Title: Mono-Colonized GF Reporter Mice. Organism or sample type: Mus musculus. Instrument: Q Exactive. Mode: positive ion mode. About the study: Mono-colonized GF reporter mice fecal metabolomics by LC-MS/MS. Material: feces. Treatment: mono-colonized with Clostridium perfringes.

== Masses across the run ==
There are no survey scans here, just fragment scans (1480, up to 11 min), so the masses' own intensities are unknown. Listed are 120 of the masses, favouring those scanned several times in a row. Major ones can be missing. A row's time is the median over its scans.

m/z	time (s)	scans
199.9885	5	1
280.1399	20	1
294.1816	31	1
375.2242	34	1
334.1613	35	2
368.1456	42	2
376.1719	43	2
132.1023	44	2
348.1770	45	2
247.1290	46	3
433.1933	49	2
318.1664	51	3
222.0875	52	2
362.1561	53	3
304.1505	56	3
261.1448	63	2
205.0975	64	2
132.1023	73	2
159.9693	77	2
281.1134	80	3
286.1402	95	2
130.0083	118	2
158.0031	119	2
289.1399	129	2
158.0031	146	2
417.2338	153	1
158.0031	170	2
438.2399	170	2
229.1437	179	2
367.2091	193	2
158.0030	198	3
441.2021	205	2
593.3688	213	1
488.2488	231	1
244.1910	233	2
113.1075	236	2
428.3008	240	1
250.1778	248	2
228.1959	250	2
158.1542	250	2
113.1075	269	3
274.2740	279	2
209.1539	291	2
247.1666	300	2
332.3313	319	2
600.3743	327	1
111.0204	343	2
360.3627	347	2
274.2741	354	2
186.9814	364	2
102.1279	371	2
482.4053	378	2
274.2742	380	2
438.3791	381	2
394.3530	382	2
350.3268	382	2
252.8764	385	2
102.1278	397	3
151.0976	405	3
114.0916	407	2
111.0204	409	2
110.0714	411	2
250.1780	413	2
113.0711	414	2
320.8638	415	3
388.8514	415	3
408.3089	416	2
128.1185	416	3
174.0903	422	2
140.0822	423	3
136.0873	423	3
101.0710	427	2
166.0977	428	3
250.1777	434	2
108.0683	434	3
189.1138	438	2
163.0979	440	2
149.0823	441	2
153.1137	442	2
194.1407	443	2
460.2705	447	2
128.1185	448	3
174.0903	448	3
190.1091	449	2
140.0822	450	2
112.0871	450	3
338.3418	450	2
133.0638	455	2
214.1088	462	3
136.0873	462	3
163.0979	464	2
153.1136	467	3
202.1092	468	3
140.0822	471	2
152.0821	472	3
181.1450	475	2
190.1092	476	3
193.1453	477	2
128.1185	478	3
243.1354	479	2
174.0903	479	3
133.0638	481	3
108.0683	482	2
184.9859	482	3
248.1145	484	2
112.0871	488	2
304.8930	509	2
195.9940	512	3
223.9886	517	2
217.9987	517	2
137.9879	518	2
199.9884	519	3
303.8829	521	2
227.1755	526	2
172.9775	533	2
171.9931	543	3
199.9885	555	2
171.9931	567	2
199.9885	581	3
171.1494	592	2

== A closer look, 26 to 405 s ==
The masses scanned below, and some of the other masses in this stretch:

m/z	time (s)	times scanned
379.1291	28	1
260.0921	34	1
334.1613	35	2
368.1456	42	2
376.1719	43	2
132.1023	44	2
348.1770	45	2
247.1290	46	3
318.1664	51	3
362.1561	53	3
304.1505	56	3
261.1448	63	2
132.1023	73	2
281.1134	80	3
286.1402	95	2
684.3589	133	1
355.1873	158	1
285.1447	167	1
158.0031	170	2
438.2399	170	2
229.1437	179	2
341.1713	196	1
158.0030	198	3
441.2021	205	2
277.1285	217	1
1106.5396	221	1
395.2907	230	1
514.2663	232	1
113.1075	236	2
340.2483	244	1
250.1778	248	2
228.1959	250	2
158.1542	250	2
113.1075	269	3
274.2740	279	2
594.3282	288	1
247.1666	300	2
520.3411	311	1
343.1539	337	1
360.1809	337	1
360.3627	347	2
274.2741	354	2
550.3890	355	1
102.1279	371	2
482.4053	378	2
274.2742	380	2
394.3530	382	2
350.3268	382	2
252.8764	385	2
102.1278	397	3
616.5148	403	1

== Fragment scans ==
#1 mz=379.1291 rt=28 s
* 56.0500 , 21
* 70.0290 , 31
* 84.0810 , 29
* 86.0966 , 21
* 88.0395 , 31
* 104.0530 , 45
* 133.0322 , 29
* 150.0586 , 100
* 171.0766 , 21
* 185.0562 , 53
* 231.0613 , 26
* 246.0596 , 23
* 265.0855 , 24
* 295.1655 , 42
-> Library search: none. Tentative formulas, best first: C13H23N4O7S+, score 0.17. By mass alone: 171.0766 C7H11N2O3+, 88.0395 C3H6NO2+, 86.0966 C5H12N+, 84.0810 C5H10N+, 70.0290 C3H4NO+, 56.0500 C3H6N+. Commonly read as 86.0966 (leucine or isoleucine immonium), 84.0810 (lysine or pipecolate immonium), though other structures fit.

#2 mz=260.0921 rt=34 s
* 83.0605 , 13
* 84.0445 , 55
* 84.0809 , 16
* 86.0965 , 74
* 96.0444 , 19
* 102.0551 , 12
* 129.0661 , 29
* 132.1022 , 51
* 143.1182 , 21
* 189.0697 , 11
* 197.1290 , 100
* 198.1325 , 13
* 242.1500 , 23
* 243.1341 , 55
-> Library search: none. Formula: undetermined. By mass alone: 143.1182 C7H15N2O+, 129.0661 C5H9N2O2+, 102.0551 C4H8NO2+, 84.0445 C4H6NO+, 83.0605 C4H7N2+. Commonly read as 84.0445 (glutamate or glutamine fragment), though other structures fit.

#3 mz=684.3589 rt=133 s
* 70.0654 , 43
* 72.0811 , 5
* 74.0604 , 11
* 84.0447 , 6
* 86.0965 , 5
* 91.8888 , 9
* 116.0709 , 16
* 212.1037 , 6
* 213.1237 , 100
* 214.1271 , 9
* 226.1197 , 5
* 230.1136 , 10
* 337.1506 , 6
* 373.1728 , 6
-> Likely formula C30H49N7O11 ([M+H]+, ion C30H50N7O11+).
Peak assignments: 70.0654 C4H8N+; 72.0811 C4H10N+; 74.0604 C3H8NO+; 84.0447 C4H6NO+; 86.0965 C5H12N+; 116.0709 C5H10NO2+; 212.1037 C9H14N3O3+; 213.1237 C10H17N2O3+; 226.1197 C10H16N3O3+; 230.1136 C9H16N3O4+

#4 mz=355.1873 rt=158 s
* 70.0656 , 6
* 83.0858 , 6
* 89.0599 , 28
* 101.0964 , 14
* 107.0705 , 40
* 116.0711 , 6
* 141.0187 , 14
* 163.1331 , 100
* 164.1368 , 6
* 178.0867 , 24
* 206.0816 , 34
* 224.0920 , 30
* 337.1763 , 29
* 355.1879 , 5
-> Ion formula probably C17H27N2O6+.
Peak assignments: 70.0656 C4H8N+; 83.0858 C6H11+; 89.0599 C4H9O2+; 101.0964 C6H13O+; 107.0705 C4H11O3+; 116.0711 C5H10NO2+; 141.0187 C6H5O4+; 163.1331 C8H19O3+; 178.0867 C10H12NO2+; 206.0816 C11H12NO3+; 224.0920 C11H14NO4+; 337.1763 C17H25N2O5+; 355.1879 C17H27N2O6+ precursor

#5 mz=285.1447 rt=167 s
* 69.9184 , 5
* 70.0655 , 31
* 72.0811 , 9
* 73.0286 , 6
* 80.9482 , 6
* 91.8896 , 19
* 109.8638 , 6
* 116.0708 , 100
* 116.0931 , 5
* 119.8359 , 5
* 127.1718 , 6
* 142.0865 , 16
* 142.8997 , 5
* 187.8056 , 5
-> Ion formula probably C13H21N2O5+. Another ion of the same compound would help confirm this.
Peak assignments: 70.0655 C4H8N+; 72.0811 C4H10N+; 73.0286 C3H5O2+; 116.0708 C5H10NO2+; 142.0865 C7H12NO2+

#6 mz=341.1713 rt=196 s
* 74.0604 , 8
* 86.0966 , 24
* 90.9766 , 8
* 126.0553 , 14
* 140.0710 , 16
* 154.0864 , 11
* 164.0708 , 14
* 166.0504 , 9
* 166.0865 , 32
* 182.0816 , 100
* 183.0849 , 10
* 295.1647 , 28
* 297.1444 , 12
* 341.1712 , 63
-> Composition C16H25N2O6+; not identified further. Class: Carboxylic acids and derivatives.
Peak assignments: 74.0604 C3H8NO+; 86.0966 C5H12N+; 126.0553 C6H8NO2+; 140.0710 C7H10NO2+; 154.0864 C8H12NO2+; 164.0708 C9H10NO2+; 166.0504 C8H8NO3+; 166.0865 C9H12NO2+; 182.0816 C9H12NO3+; 295.1647 C15H23N2O4+; 297.1444 C14H21N2O5+; 341.1712 C16H25N2O6+ precursor

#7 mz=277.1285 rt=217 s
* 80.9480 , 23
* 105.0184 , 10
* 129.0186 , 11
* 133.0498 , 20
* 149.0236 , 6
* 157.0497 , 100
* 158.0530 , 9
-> [M+H]+ of C12H20O7: Triethyl citrate, CCOC(=O)CC(O)(CC(=O)OCC)C(=O)OCC. Class: Carboxylic acids and derivatives.
Structure candidates for C12H20O7 [M+H]+, most likely first: 91% Triethyl citrate, CCOC(=O)CC(O)(CC(=O)OCC)C(=O)OCC; 9% not listed
Peak assignments: 105.0184 C3H5O4+; 129.0186 C5H5O4+; 133.0498 C5H9O4+; 149.0236 C8H5O3+; 157.0497 C7H9O4+

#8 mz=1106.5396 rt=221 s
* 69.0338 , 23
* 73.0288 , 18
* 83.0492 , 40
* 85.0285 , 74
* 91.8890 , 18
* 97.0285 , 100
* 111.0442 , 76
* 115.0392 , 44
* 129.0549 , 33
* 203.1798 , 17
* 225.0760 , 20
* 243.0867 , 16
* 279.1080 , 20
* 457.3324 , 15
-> Composition C52H84NO24+; not identified further. Class: Prenol lipids.
Peak assignments: 69.0338 C4H5O+; 73.0288 C3H5O2+; 83.0492 C5H7O+; 85.0285 C4H5O2+; 97.0285 C5H5O2+; 111.0442 C6H7O2+; 115.0392 C5H7O3+; 129.0549 C6H9O3+; 203.1798 C15H23+; 225.0760 C11H13O5+; 243.0867 C11H15O6+; 279.1080 C11H19O8+; 457.3324 C29H45O4+

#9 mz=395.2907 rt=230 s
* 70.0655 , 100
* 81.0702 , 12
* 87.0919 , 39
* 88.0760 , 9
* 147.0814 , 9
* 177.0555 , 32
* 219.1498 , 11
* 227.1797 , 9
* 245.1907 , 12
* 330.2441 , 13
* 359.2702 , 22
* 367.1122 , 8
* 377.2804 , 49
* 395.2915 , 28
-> Composition C22H39N2O4+; not identified further.
Peak assignments: 70.0655 C4H8N+; 81.0702 C6H9+; 87.0919 C4H11N2+; 88.0760 C4H10NO+; 147.0814 C10H11O+; 177.0555 C10H9O3+; 219.1498 C13H19N2O+; 245.1907 C17H25O+; 330.2441 C21H32NO2+; 359.2702 C22H35N2O2+; 377.2804 C22H37N2O3+; 395.2915 C22H39N2O4+ precursor

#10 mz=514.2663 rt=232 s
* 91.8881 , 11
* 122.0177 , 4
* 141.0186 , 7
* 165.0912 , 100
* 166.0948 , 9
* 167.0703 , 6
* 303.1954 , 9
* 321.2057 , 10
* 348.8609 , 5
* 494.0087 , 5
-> Likely formula C25H36O10 ([M+NH4]+, ion C25H40NO10+). Class: Organooxygen compounds.
Structure candidates for C25H36O10 [M+NH4]+, most likely first: 16% alpha-CMBHC glucuronide, Cc1c(C)c2c(c(C)c1OC1OC(C(=O)O)C(O)C(O)C1O)CCC(C)(CCCC(C)C(=O)O)O2; 84% not listed
Peak assignments: 141.0186 C6H5O4+; 165.0912 C10H13O2+; 167.0703 C9H11O3+; 303.1954 C19H27O3+; 321.2057 C19H29O4+

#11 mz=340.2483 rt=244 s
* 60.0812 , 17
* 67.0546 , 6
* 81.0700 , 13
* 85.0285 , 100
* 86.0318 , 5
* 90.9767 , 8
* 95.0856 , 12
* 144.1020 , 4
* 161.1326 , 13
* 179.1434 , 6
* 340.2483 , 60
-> [M+H]+ of CAR 12:2, C19H33NO4 (rule-based lipid annotation).
Peak assignments: 60.0812 C3H10N+; 67.0546 C5H7+; 81.0700 C6H9+; 85.0285 C4H5O2+; 95.0856 C7H11+; 144.1020 C7H14NO2+; 161.1326 C12H17+; 179.1434 C12H19O+; 340.2483 C19H34NO4+ precursor

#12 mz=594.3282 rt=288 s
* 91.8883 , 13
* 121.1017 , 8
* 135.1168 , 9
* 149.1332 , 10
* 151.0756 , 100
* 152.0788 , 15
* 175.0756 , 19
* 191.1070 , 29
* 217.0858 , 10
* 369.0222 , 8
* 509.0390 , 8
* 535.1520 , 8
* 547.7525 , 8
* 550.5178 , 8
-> Likely formula C31H44O10 ([M+NH4]+, ion C31H48NO10+). A better scan would help confirm this.
Peak assignments: 121.1017 C9H13+; 135.1168 C10H15+; 149.1332 C11H17+; 151.0756 C9H11O2+; 175.0756 C11H11O2+; 191.1070 C12H15O2+; 217.0858 C13H13O3+

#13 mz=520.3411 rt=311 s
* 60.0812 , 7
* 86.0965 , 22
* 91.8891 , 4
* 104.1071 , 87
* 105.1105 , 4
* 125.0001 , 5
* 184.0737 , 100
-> Likely formula C26H50NO7P ([M+H]+, ion C26H51NO7P+). Class: Glycerophospholipids.
Peak assignments: 60.0812 C3H10N+; 86.0965 C5H12N+; 104.1071 C5H14NO+; 125.0001 C2H6O4P+; 184.0737 C5H15NO4P+

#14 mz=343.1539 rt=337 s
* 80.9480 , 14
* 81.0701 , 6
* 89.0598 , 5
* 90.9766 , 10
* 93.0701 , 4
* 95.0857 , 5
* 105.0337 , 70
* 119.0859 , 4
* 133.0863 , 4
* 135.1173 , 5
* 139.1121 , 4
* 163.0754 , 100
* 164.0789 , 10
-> Composition C20H23O5+; not identified further. Class: Benzene and substituted derivatives.
Peak assignments: 81.0701 C6H9+; 93.0701 C7H9+; 95.0857 C7H11+; 105.0337 C7H5O+; 119.0859 C9H11+; 135.1173 C10H15+; 139.1121 C9H15O+; 163.0754 C10H11O2+

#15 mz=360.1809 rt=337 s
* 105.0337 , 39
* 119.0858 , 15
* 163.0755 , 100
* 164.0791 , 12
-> Tentatively Di(propylene glycol) dibenzoate, CC(COCC(C)OC(=O)c1ccccc1)OC(=O)c1ccccc1 (C20H22O5, [M+NH4]+). Class: Benzene and substituted derivatives.
Structure candidates for C20H22O5 [M+NH4]+, most likely first: 62% Di(propylene glycol) dibenzoate, CC(COCC(C)OC(=O)c1ccccc1)OC(=O)c1ccccc1; 14% 2-(2-benzoyloxypropoxy)propyl benzoate, CC(COC(=O)c1ccccc1)OCC(C)OC(=O)c1ccccc1; 6% 2-(1-benzoyloxypropan-2-yloxy)propyl benzoate, CC(COC(=O)c1ccccc1)OC(C)COC(=O)c1ccccc1; 4% 3-(3-benzoyloxypropoxy)propyl benzoate, O=C(OCCCOCCCOC(=O)c1ccccc1)c1ccccc1; 14% not listed
Peak assignments: 105.0337 C7H5O+; 119.0858 C9H11+; 163.0755 C10H11O2+

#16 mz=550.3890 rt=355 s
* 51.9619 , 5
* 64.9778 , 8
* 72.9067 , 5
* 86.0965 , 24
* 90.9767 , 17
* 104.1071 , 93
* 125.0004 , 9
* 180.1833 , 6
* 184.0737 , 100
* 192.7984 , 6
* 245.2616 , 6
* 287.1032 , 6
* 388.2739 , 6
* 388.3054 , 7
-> Lipid: LPC 20:1 (C28H56NO7P, [M+H]+).
Peak assignments: 86.0965 C5H12N+; 104.1071 C5H14NO+; 125.0004 C2H6O4P+; 184.0737 C5H15NO4P+

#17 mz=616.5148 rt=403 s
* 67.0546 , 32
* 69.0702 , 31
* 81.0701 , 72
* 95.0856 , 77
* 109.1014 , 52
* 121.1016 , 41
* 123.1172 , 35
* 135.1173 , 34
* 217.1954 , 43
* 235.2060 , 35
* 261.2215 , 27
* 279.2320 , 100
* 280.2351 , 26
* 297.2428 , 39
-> Likely formula C35H66O7 ([M+NH4]+, ion C35H70NO7+).
Peak assignments: 67.0546 C5H7+; 69.0702 C5H9+; 81.0701 C6H9+; 95.0856 C7H11+; 109.1014 C8H13+; 121.1016 C9H13+; 123.1172 C9H15+; 135.1173 C10H15+; 217.1954 C16H25+; 235.2060 C16H27O+; 261.2215 C18H29O+; 279.2320 C18H31O2+; 297.2428 C18H33O3+

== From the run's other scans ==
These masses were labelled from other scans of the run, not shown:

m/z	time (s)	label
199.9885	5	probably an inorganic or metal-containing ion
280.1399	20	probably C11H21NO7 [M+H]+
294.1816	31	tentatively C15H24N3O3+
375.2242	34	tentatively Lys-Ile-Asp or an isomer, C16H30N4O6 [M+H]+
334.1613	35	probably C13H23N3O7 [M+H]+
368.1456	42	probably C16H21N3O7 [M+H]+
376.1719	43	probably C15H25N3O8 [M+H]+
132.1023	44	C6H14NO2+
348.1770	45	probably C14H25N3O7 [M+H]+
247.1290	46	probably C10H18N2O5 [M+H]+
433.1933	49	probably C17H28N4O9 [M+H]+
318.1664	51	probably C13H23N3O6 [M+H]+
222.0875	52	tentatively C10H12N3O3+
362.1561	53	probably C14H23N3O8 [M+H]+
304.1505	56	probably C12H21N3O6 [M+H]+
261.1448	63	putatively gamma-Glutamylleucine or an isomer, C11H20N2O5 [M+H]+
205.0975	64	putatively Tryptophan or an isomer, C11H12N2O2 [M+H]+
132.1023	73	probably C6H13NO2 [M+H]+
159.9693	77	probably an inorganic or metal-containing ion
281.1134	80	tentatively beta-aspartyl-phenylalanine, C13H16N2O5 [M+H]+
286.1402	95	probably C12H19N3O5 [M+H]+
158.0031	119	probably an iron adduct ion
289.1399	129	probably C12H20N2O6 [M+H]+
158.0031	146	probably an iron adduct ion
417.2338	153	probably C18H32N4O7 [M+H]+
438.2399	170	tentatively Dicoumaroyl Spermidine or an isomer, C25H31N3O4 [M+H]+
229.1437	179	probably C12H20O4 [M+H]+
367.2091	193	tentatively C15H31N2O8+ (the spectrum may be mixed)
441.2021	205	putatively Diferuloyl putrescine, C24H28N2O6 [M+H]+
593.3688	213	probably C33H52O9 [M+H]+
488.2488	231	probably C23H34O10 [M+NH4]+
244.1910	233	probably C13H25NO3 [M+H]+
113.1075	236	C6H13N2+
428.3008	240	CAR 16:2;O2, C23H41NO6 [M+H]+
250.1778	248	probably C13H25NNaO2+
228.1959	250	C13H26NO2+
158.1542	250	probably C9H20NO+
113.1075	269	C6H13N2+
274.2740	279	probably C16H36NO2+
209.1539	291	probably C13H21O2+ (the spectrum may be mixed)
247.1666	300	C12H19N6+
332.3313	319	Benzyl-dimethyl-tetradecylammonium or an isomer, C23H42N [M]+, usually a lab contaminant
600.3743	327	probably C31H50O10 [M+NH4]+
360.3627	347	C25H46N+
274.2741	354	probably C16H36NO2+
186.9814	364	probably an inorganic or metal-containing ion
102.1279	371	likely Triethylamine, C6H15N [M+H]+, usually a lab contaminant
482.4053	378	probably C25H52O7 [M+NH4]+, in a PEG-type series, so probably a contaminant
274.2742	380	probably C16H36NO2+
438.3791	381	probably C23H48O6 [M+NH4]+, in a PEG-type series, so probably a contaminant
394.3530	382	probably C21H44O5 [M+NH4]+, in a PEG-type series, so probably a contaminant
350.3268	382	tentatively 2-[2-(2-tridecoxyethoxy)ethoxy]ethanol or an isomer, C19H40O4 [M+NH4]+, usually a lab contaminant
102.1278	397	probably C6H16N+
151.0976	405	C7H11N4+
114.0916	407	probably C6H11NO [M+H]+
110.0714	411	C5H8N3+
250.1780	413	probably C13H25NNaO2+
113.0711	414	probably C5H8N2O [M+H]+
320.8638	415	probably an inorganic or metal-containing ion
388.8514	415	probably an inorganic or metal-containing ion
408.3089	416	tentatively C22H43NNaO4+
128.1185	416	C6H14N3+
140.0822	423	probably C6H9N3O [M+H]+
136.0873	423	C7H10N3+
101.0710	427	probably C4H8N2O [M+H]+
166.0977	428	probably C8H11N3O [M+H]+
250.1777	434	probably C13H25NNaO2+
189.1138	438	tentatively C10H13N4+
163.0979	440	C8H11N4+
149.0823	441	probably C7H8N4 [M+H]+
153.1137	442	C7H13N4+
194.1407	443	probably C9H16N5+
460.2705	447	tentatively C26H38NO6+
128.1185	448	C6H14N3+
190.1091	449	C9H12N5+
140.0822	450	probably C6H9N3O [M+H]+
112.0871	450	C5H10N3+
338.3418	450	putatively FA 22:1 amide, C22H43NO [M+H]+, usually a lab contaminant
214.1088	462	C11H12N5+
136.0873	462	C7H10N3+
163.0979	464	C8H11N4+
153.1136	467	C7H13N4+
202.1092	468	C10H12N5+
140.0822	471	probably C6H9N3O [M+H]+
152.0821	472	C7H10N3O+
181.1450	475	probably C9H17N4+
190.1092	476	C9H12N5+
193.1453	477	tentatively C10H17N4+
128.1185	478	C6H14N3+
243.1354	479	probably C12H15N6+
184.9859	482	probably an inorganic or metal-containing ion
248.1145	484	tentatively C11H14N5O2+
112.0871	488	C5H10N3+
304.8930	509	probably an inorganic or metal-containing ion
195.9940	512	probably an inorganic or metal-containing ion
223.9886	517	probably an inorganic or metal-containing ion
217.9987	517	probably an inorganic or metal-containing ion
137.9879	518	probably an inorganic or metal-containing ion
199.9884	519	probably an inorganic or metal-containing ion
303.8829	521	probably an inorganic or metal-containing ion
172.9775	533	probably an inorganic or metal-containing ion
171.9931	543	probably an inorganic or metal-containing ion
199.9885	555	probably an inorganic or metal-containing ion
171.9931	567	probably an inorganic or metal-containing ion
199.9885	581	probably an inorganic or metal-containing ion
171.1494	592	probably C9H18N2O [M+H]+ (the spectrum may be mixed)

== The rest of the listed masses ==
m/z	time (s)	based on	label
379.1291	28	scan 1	unknown
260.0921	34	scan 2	unknown
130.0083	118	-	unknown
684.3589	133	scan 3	probably C30H49N7O11 [M+H]+
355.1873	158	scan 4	tentatively C17H27N2O6+
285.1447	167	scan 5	tentatively C13H21N2O5+
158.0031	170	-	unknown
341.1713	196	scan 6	C16H25N2O6+
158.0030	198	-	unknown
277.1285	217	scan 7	Triethyl citrate, C12H20O7 [M+H]+, usually a lab contaminant
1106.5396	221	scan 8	C52H84NO24+
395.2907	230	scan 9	C22H39N2O4+
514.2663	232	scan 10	probably C25H36O10 [M+NH4]+
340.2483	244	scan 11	CAR 12:2, C19H33NO4 [M+H]+
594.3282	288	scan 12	probably C31H44O10 [M+NH4]+
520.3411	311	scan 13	probably C26H50NO7P [M+H]+
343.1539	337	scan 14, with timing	probably [M+H]+ of the molecule that gives 360.1809 (tentatively Di(propylene glycol) dibenzoate), usually a lab contaminant
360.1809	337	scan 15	tentatively Di(propylene glycol) dibenzoate, C20H22O5 [M+NH4]+, usually a lab contaminant
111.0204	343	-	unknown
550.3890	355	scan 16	LPC 20:1, C28H56NO7P [M+H]+
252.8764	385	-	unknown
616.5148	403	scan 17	probably C35H66O7 [M+NH4]+
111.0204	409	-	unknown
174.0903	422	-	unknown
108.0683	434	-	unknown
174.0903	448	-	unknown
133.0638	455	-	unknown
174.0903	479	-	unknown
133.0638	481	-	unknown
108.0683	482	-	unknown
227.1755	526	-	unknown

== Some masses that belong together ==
- At 337 s, 2 masses probably come from one molecule, tentatively Di(propylene glycol) dibenzoate (C20H22O5), usually a lab contaminant: 360.1809 [M+NH4]+ and 343.1539 [M+H]+.